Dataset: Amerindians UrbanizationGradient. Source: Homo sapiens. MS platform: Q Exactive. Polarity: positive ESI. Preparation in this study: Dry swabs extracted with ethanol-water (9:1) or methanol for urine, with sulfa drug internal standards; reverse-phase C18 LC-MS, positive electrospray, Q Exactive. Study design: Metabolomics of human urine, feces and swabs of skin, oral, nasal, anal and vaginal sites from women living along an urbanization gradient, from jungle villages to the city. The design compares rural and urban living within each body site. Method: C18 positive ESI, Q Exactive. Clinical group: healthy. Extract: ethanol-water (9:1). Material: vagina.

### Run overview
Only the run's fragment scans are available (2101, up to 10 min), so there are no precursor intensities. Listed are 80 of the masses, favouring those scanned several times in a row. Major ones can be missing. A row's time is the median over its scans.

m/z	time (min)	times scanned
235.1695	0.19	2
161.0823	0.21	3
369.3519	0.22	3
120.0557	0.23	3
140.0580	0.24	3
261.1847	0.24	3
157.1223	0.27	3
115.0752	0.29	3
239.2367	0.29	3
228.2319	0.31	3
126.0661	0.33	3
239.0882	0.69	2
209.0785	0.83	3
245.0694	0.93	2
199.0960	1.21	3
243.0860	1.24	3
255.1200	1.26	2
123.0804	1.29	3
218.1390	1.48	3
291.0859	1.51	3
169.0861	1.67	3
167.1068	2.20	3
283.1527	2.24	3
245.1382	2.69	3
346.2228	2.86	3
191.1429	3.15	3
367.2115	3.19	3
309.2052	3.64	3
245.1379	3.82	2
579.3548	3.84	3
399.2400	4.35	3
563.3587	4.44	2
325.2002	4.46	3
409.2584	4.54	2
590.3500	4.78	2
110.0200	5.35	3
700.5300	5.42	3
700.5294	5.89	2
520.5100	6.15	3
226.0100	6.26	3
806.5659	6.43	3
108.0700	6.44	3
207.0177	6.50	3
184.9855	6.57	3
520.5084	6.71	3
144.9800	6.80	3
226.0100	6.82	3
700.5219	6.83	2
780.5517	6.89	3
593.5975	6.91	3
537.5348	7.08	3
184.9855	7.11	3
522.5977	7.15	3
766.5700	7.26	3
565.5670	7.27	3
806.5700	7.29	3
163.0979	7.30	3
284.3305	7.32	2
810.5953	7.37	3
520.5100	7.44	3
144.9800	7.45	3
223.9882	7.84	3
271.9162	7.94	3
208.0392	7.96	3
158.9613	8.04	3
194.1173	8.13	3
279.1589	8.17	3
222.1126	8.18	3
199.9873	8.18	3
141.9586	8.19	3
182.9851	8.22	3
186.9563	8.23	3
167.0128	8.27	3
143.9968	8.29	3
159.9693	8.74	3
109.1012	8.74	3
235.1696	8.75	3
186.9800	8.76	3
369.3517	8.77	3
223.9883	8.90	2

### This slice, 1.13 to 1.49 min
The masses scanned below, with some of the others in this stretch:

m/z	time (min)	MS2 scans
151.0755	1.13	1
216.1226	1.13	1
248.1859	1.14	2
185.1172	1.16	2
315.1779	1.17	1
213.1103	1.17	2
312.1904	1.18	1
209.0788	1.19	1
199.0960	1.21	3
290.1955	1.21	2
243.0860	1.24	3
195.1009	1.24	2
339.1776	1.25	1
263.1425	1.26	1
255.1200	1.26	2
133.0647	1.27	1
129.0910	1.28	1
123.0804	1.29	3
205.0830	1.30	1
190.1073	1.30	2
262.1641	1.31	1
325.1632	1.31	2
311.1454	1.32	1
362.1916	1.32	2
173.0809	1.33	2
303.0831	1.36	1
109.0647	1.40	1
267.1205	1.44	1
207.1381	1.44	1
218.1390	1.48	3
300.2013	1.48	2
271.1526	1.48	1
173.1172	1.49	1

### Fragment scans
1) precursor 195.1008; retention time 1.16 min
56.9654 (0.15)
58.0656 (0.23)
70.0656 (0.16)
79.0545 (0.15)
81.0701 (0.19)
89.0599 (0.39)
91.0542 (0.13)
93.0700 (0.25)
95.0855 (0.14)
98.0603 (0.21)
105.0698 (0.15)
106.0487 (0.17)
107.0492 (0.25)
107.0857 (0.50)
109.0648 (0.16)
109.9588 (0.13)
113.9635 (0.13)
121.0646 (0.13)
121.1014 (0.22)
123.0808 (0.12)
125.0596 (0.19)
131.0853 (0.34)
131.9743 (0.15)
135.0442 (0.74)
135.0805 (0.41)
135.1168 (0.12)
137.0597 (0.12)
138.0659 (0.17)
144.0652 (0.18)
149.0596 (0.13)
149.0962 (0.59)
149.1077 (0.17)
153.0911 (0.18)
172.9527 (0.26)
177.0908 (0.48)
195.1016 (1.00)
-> Neutral losses: H2O to 177.0908, CH2O2 to 149.0962, C2H4O2 to 135.0805, CH2O2 + H2O to 131.0853. By mass alone: 149.1077 C9H13N2+, 138.0659 C6H8N3O+, 135.1168 C10H15+, 131.0853 C10H11+, 107.0857 C8H11+, 105.0698 C8H9+, 95.0855 C7H11+, 93.0700 C7H9+, 91.0542 C7H7+, 89.0599 C4H9O2+, 81.0701 C6H9+, 79.0545 C6H7+, 70.0656 C4H8N+, 58.0656 C3H8N+. Formula: undetermined. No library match.

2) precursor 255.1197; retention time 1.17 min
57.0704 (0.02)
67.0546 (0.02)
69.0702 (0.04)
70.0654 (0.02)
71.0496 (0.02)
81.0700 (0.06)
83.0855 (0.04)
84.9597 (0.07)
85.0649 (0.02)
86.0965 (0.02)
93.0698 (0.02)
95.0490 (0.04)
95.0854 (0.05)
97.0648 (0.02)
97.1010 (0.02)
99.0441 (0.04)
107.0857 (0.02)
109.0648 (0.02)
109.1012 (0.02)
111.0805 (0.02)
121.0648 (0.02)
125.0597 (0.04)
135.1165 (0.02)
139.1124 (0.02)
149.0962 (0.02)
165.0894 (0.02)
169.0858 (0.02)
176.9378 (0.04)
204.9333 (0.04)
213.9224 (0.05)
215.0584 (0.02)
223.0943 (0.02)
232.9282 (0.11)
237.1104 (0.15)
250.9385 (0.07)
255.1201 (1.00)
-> Neutral losses: H2O to 237.1104, CH4O to 223.0943. By mass alone: 139.1124 C9H15O+, 109.1012 C8H13+, 97.1010 C7H13+, 95.0854 C7H11+, 93.0698 C7H9+, 83.0855 C6H11+, 81.0700 C6H9+, 71.0496 C4H7O+, 69.0702 C5H9+, 67.0546 C5H7+, 57.0704 C4H9+. Formula: undetermined. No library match.

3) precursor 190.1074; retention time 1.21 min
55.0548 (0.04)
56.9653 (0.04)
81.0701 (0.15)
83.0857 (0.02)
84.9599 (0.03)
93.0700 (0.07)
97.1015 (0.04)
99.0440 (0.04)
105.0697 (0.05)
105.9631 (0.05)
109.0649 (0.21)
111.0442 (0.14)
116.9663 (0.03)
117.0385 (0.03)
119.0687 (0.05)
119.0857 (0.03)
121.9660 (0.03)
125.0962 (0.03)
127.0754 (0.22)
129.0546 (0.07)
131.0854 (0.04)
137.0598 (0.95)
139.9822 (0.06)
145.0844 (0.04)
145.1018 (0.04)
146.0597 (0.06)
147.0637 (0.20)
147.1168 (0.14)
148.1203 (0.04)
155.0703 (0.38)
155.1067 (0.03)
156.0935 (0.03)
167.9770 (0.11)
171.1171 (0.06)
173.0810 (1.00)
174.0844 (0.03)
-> C8H16NO4+; most likely C8H12O4 as [M+NH4]+. No structure assigned. (p = 0.93).
Fragment ions: 173.0810: C8H13O4+; 155.0703: C8H11O3+; 137.0598: C8H9O2+; 129.0546: C6H9O3+; 127.0754: C7H11O2+; 111.0442: C6H7O2+; 109.0649: C7H9O+; 99.0440: C5H7O2+; 97.1015: C7H13+; 93.0700: C7H9+; 81.0701: C6H9+

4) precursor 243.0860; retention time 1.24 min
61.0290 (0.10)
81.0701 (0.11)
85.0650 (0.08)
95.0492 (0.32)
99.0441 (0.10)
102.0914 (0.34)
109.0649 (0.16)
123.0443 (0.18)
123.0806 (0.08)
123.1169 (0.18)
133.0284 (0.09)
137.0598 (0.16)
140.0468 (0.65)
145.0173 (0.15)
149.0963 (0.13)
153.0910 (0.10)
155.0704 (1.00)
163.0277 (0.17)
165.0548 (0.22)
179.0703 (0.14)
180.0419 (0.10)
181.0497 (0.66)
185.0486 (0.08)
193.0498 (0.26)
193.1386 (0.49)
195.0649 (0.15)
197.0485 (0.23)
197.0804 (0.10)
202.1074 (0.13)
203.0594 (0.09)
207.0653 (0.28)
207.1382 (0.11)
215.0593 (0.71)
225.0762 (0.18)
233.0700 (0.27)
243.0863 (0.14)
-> C11H15O6+; most likely C11H14O6 as [M+H]+. No structure assigned. (p = 0.99).
Ranked candidates for C11H14O6 [M+H]+: 0.44 2,3-dihydroxy-1-(4-hydroxy-3,5-dimethoxyphenyl)propan-1-one, COc1cc(C(=O)C(O)CO)cc(OC)c1O; 0.03 3,3-dihydroxy-1-(4-hydroxy-3,5-dimethoxyphenyl)propan-1-one, COc1cc(C(=O)CC(O)O)cc(OC)c1O; 0.03 methyl 2-hydroxy-2-(4-hydroxy-3,5-dimethoxyphenyl)acetate, COC(=O)C(O)c1cc(OC)c(O)c(OC)c1; 0.50 not listed
Fragment ions: 243.0863: C11H15O6+ precursor; 225.0762: C11H13O5+; 207.0653: C11H11O4+; 197.0804: C10H13O4+; 195.0649: C10H11O4+; 193.0498: C10H9O4+; 181.0497: C9H9O4+; 180.0419: C9H8O4+•; 179.0703: C10H11O3+; 165.0548: C9H9O3+; 155.0704: C8H11O3+; 153.0910: C9H13O2+; 140.0468: C7H8O3+•; 137.0598: C8H9O2+; 133.0284: C8H5O2+; 123.0443: C7H7O2+; 109.0649: C7H9O+; 99.0441: C5H7O2+; 95.0492: C6H7O+; 85.0650: C5H9O+; 81.0701: C6H9+; 61.0290: C2H5O2+

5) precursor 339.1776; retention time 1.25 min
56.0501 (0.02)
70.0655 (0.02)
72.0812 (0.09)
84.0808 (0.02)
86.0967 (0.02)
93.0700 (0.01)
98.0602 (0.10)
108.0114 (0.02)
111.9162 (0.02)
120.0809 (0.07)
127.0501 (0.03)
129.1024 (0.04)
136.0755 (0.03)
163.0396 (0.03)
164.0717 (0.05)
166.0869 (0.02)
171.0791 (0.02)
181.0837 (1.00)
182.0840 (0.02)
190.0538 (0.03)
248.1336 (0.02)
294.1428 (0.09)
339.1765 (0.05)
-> Ion formula probably C16H28NaO6+. The call may need more than this one scan. (p = 0.59).
Fragment ions: 339.1765: C16H28NaO6+ precursor; 181.0837: C8H14NaO3+

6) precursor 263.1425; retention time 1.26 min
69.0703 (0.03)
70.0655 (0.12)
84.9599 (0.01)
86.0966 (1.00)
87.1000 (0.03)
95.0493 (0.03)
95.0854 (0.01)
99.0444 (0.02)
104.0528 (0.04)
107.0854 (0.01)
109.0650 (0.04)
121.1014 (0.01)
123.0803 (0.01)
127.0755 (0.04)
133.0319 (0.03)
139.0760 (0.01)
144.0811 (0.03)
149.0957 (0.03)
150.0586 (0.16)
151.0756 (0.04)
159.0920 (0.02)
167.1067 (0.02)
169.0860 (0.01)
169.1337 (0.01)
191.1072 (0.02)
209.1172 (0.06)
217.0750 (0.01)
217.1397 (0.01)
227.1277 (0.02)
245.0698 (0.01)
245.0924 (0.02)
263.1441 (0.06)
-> Tentatively Leu-met, CSCCC(NC(=O)C(N)CC(C)C)C(=O)O or a related isomer (C11H22N2O3S, [M+H]+). (p = 0.66). Class: Carboxylic acids and derivatives.
Fragment ions: 263.1441: C11H23N2O3S+ precursor; 151.0756: C9H11O2+; 150.0586: C5H12NO2S+; 127.0755: C7H11O2+; 109.0650: C7H9O+; 86.0966: C5H12N+; 70.0655: C4H8N+

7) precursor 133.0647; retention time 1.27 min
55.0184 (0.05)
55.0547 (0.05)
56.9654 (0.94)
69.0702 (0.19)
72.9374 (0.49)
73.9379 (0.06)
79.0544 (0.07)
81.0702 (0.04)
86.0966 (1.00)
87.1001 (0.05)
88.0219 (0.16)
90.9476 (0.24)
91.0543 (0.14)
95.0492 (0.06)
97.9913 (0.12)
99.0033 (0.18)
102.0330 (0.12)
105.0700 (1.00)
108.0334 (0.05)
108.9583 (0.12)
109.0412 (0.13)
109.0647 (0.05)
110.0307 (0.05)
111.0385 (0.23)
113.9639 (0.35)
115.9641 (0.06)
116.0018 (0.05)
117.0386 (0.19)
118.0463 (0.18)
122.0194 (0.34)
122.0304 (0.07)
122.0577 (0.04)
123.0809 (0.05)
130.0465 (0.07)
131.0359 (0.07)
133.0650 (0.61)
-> Neutral losses: CO to 105.0700, C2H2O to 91.0543. By mass alone: 105.0700 C8H9+, 91.0543 C7H7+, 86.0966 C5H12N+, 79.0544 C6H7+, 69.0702 C5H9+, 55.0184 C3H3O+. Formula: undetermined. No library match.

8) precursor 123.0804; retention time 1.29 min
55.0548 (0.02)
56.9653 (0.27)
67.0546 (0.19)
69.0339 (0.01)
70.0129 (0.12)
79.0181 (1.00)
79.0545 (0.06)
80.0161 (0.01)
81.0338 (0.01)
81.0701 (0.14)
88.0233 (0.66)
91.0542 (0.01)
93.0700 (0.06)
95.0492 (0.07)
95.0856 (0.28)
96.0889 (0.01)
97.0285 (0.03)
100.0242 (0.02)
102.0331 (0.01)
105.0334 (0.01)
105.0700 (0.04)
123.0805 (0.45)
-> C8H11O+; most likely C8H10O as [M+H]+. No structure assigned. (p = 0.97).
Fragment ions: 105.0700: C8H9+; 95.0856: C7H11+; 95.0492: C6H7O+; 93.0700: C7H9+; 81.0701: C6H9+; 79.0545: C6H7+; 79.0181: C5H3O+; 67.0546: C5H7+

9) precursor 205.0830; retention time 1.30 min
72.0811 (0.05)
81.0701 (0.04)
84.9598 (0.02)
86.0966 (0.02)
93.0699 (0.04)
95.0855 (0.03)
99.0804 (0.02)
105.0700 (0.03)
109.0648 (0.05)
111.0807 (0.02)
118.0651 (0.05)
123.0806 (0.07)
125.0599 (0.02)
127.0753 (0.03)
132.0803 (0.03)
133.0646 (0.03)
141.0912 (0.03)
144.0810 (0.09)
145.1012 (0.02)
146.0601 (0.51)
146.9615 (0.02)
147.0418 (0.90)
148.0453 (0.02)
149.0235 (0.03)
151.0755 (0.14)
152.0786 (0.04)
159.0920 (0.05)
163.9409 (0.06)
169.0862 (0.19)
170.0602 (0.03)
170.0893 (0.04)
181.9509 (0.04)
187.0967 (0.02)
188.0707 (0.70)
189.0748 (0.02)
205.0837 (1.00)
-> Ion formula probably C10H14NaO3+.

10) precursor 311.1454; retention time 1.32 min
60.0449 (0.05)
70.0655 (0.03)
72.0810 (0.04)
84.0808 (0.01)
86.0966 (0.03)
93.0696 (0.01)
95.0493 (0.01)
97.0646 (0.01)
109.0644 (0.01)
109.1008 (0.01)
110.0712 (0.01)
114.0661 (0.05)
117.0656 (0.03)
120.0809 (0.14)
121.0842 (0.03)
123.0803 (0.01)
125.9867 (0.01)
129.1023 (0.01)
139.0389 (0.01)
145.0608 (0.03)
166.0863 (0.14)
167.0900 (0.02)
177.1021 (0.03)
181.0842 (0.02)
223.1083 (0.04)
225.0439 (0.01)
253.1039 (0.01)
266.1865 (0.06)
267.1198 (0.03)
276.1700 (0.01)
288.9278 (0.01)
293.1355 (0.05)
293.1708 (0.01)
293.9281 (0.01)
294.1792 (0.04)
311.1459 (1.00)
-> Neutral losses: H2O to 293.1355. By mass alone: 145.0608 C5H9N2O3+, 117.0656 C4H9N2O2+, 114.0661 C4H8N3O+, 110.0712 C5H8N3+, 109.1008 C8H13+, 93.0696 C7H9+, 86.0966 C5H12N+, 84.0808 C5H10N+, 72.0810 C4H10N+, 70.0655 C4H8N+, 60.0449 C2H6NO+. Formula: undetermined. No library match.

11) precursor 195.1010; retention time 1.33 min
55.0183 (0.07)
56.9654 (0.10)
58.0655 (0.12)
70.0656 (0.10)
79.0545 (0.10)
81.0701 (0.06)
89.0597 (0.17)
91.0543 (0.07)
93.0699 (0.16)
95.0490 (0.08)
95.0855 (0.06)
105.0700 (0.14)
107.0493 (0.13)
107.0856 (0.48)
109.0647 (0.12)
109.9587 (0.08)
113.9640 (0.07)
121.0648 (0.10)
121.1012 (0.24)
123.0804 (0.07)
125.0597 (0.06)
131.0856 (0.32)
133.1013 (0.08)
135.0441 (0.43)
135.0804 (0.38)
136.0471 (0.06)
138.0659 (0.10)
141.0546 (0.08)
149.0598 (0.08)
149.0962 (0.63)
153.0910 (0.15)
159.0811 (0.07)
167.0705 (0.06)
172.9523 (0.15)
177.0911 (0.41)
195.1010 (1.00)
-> C11H15O3+ fits the precursor's mass; [M+H]+ of C11H14O3. Structure not assigned.
Fragment ions: 195.1010: C11H15O3+ precursor; 177.0911: C11H13O2+; 167.0705: C9H11O3+; 159.0811: C11H11O+; 153.0910: C9H13O2+; 149.0962: C10H13O+; 149.0598: C9H9O2+; 141.0546: C7H9O3+; 135.0804: C9H11O+; 135.0441: C8H7O2+; 131.0856: C10H11+; 125.0597: C7H9O2+; 121.0648: C8H9O+; 109.0647: C7H9O+; 107.0856: C8H11+; 107.0493: C7H7O+; 105.0700: C8H9+; 95.0855: C7H11+; 95.0490: C6H7O+; 93.0699: C7H9+; 91.0543: C7H7+; 81.0701: C6H9+; 79.0545: C6H7+; 55.0183: C3H3O+

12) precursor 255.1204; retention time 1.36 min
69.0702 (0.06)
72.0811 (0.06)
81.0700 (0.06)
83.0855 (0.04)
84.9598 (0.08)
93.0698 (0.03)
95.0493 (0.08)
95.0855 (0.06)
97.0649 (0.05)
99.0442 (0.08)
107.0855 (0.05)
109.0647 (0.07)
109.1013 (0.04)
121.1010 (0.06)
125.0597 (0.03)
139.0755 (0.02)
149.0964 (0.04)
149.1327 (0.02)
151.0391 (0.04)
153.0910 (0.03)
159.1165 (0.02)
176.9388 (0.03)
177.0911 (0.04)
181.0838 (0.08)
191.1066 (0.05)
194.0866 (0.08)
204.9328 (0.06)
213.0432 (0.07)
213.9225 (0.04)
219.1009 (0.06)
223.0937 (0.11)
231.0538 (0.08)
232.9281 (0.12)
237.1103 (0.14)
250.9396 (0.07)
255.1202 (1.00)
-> C11H20NaO5+; most likely C11H20O5 as [M+Na]+. No structure assigned. (p = 0.98).
Fragment ions: 255.1202: C11H20NaO5+ precursor; 237.1103: C11H18NaO4+; 223.0937: C10H16NaO4+; 181.0838: C8H14NaO3+; 177.0911: C11H13O2+; 153.0910: C9H13O2+; 149.0964: C10H13O+; 139.0755: C8H11O2+; 125.0597: C7H9O2+; 109.1013: C8H13+; 109.0647: C7H9O+; 107.0855: C8H11+; 99.0442: C5H7O2+; 97.0649: C6H9O+; 95.0855: C7H11+; 95.0493: C6H7O+; 93.0698: C7H9+; 83.0855: C6H11+; 81.0700: C6H9+; 69.0702: C5H9+

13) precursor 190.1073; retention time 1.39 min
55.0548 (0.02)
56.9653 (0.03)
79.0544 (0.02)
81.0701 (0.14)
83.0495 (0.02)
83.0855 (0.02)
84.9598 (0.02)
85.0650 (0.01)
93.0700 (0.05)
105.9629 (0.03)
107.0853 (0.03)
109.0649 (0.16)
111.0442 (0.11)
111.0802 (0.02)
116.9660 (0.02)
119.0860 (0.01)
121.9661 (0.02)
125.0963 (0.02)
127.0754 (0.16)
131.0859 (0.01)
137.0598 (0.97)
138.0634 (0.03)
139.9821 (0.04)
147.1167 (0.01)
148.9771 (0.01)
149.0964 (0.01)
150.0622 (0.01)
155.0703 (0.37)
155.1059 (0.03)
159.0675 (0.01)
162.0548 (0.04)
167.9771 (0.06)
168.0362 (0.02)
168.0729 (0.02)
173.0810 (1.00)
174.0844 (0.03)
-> The ion is C8H16NO4+. (p = 1.00).
Fragment ions: 173.0810: C8H13O4+; 155.0703: C8H11O3+; 137.0598: C8H9O2+; 127.0754: C7H11O2+; 111.0442: C6H7O2+; 109.0649: C7H9O+; 93.0700: C7H9+; 81.0701: C6H9+

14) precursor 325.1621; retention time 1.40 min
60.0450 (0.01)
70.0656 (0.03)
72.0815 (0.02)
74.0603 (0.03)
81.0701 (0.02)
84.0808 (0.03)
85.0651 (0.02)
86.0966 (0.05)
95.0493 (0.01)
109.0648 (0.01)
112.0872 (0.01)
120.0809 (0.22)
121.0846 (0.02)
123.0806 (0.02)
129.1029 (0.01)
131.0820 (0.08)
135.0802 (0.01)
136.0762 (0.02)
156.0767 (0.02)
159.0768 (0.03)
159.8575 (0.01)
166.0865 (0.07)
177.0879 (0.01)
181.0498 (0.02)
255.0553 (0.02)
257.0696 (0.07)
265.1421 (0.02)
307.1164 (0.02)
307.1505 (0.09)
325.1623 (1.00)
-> Ranked ion formulas (unconfirmed): C13H21N6O4+ 0.69; C12H25N2O8+ 0.09. If right, neutral C13H20N6O4, [M+H]+. If C13H21N6O4+: assigned ions: 307.1505 C13H19N6O3+, 265.1421 C11H17N6O2+, 181.0498 C9H9O4+, 166.0865 C9H12NO2+, 159.0768 C6H11N2O3+, 156.0767 C6H10N3O2+, 136.0762 C8H10NO+, 135.0802 C9H11O+, 131.0820 C5H11N2O2+, 129.1029 C6H13N2O+, 120.0809 C8H10N+, 112.0872 C5H10N3+, 109.0648 C7H9O+, 95.0493 C6H7O+, 86.0966 C5H12N+, 85.0651 C5H9O+, 84.0808 C5H10N+, 81.0701 C6H9+, 74.0603 C3H8NO+, 72.0815 C4H10N+, 70.0656 C4H8N+, 60.0450 C2H6NO+. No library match.

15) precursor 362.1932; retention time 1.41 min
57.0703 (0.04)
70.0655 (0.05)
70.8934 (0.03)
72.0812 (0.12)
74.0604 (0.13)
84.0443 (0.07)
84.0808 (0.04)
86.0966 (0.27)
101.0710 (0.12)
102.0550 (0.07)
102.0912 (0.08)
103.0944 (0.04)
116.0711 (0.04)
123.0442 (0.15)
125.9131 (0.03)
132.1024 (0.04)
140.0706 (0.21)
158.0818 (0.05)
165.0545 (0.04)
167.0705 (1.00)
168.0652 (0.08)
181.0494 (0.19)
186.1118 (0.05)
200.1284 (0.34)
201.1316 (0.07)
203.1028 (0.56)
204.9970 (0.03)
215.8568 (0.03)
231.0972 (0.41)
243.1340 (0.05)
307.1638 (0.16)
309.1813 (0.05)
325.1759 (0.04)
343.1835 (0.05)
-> By mass alone: 102.0550 C4H8NO2+, 101.0710 C4H9N2O+, 86.0966 C5H12N+, 84.0443 C4H6NO+, 74.0604 C3H8NO+, 72.0812 C4H10N+. Formula: undetermined. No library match.

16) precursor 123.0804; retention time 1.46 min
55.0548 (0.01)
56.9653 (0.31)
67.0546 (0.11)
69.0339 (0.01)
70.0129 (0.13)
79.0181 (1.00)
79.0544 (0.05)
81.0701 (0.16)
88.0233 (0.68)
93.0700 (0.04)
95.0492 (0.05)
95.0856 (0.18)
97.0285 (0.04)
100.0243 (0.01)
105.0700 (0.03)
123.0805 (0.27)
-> C8H11O+; most likely C8H10O as [M+H]+. No structure assigned. (p = 0.98).
Fragment ions: 95.0856: C7H11+; 95.0492: C6H7O+; 81.0701: C6H9+; 79.0544: C6H7+; 79.0181: C5H3O+; 67.0546: C5H7+

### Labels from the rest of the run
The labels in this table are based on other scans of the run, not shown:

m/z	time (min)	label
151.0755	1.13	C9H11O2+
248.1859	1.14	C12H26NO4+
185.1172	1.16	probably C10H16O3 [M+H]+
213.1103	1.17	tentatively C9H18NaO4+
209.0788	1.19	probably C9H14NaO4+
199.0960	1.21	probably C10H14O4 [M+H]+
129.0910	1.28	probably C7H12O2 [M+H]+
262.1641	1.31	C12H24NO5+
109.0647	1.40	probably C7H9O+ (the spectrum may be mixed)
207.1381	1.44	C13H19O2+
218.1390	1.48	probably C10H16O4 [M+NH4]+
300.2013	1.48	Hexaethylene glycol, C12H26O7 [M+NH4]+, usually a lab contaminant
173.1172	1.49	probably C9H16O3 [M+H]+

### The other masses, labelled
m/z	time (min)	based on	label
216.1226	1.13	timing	probably [M+NH4]+ of the molecule that gives 199.0960 (C10H14O4)
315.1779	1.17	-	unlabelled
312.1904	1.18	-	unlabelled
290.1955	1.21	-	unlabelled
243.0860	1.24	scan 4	probably C11H14O6 [M+H]+
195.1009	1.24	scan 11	probably C11H14O3 [M+H]+
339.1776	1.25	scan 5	tentatively C16H28NaO6+
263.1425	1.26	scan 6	tentatively Leu-met or an isomer, C11H22N2O3S [M+H]+
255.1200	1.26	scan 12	probably C11H20O5 [M+Na]+
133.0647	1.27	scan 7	unlabelled
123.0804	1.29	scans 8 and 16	probably C8H10O [M+H]+
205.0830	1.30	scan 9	tentatively C10H14NaO3+
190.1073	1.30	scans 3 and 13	probably C8H12O4 [M+NH4]+
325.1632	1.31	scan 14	unlabelled
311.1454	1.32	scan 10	unlabelled
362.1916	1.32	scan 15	unlabelled
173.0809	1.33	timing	probably [M+H]+ of the molecule that gives 190.1073 (C8H12O4)
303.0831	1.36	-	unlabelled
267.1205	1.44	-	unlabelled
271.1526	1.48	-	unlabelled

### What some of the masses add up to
- At 1.21 min, 2 masses probably come from one molecule, C10H14O4: 199.0960 [M+H]+ and 216.1226 [M+NH4]+.
- At 1.30 min, 2 masses probably come from one molecule, C8H12O4: 190.1073 [M+NH4]+ and 173.0809 [M+H]+.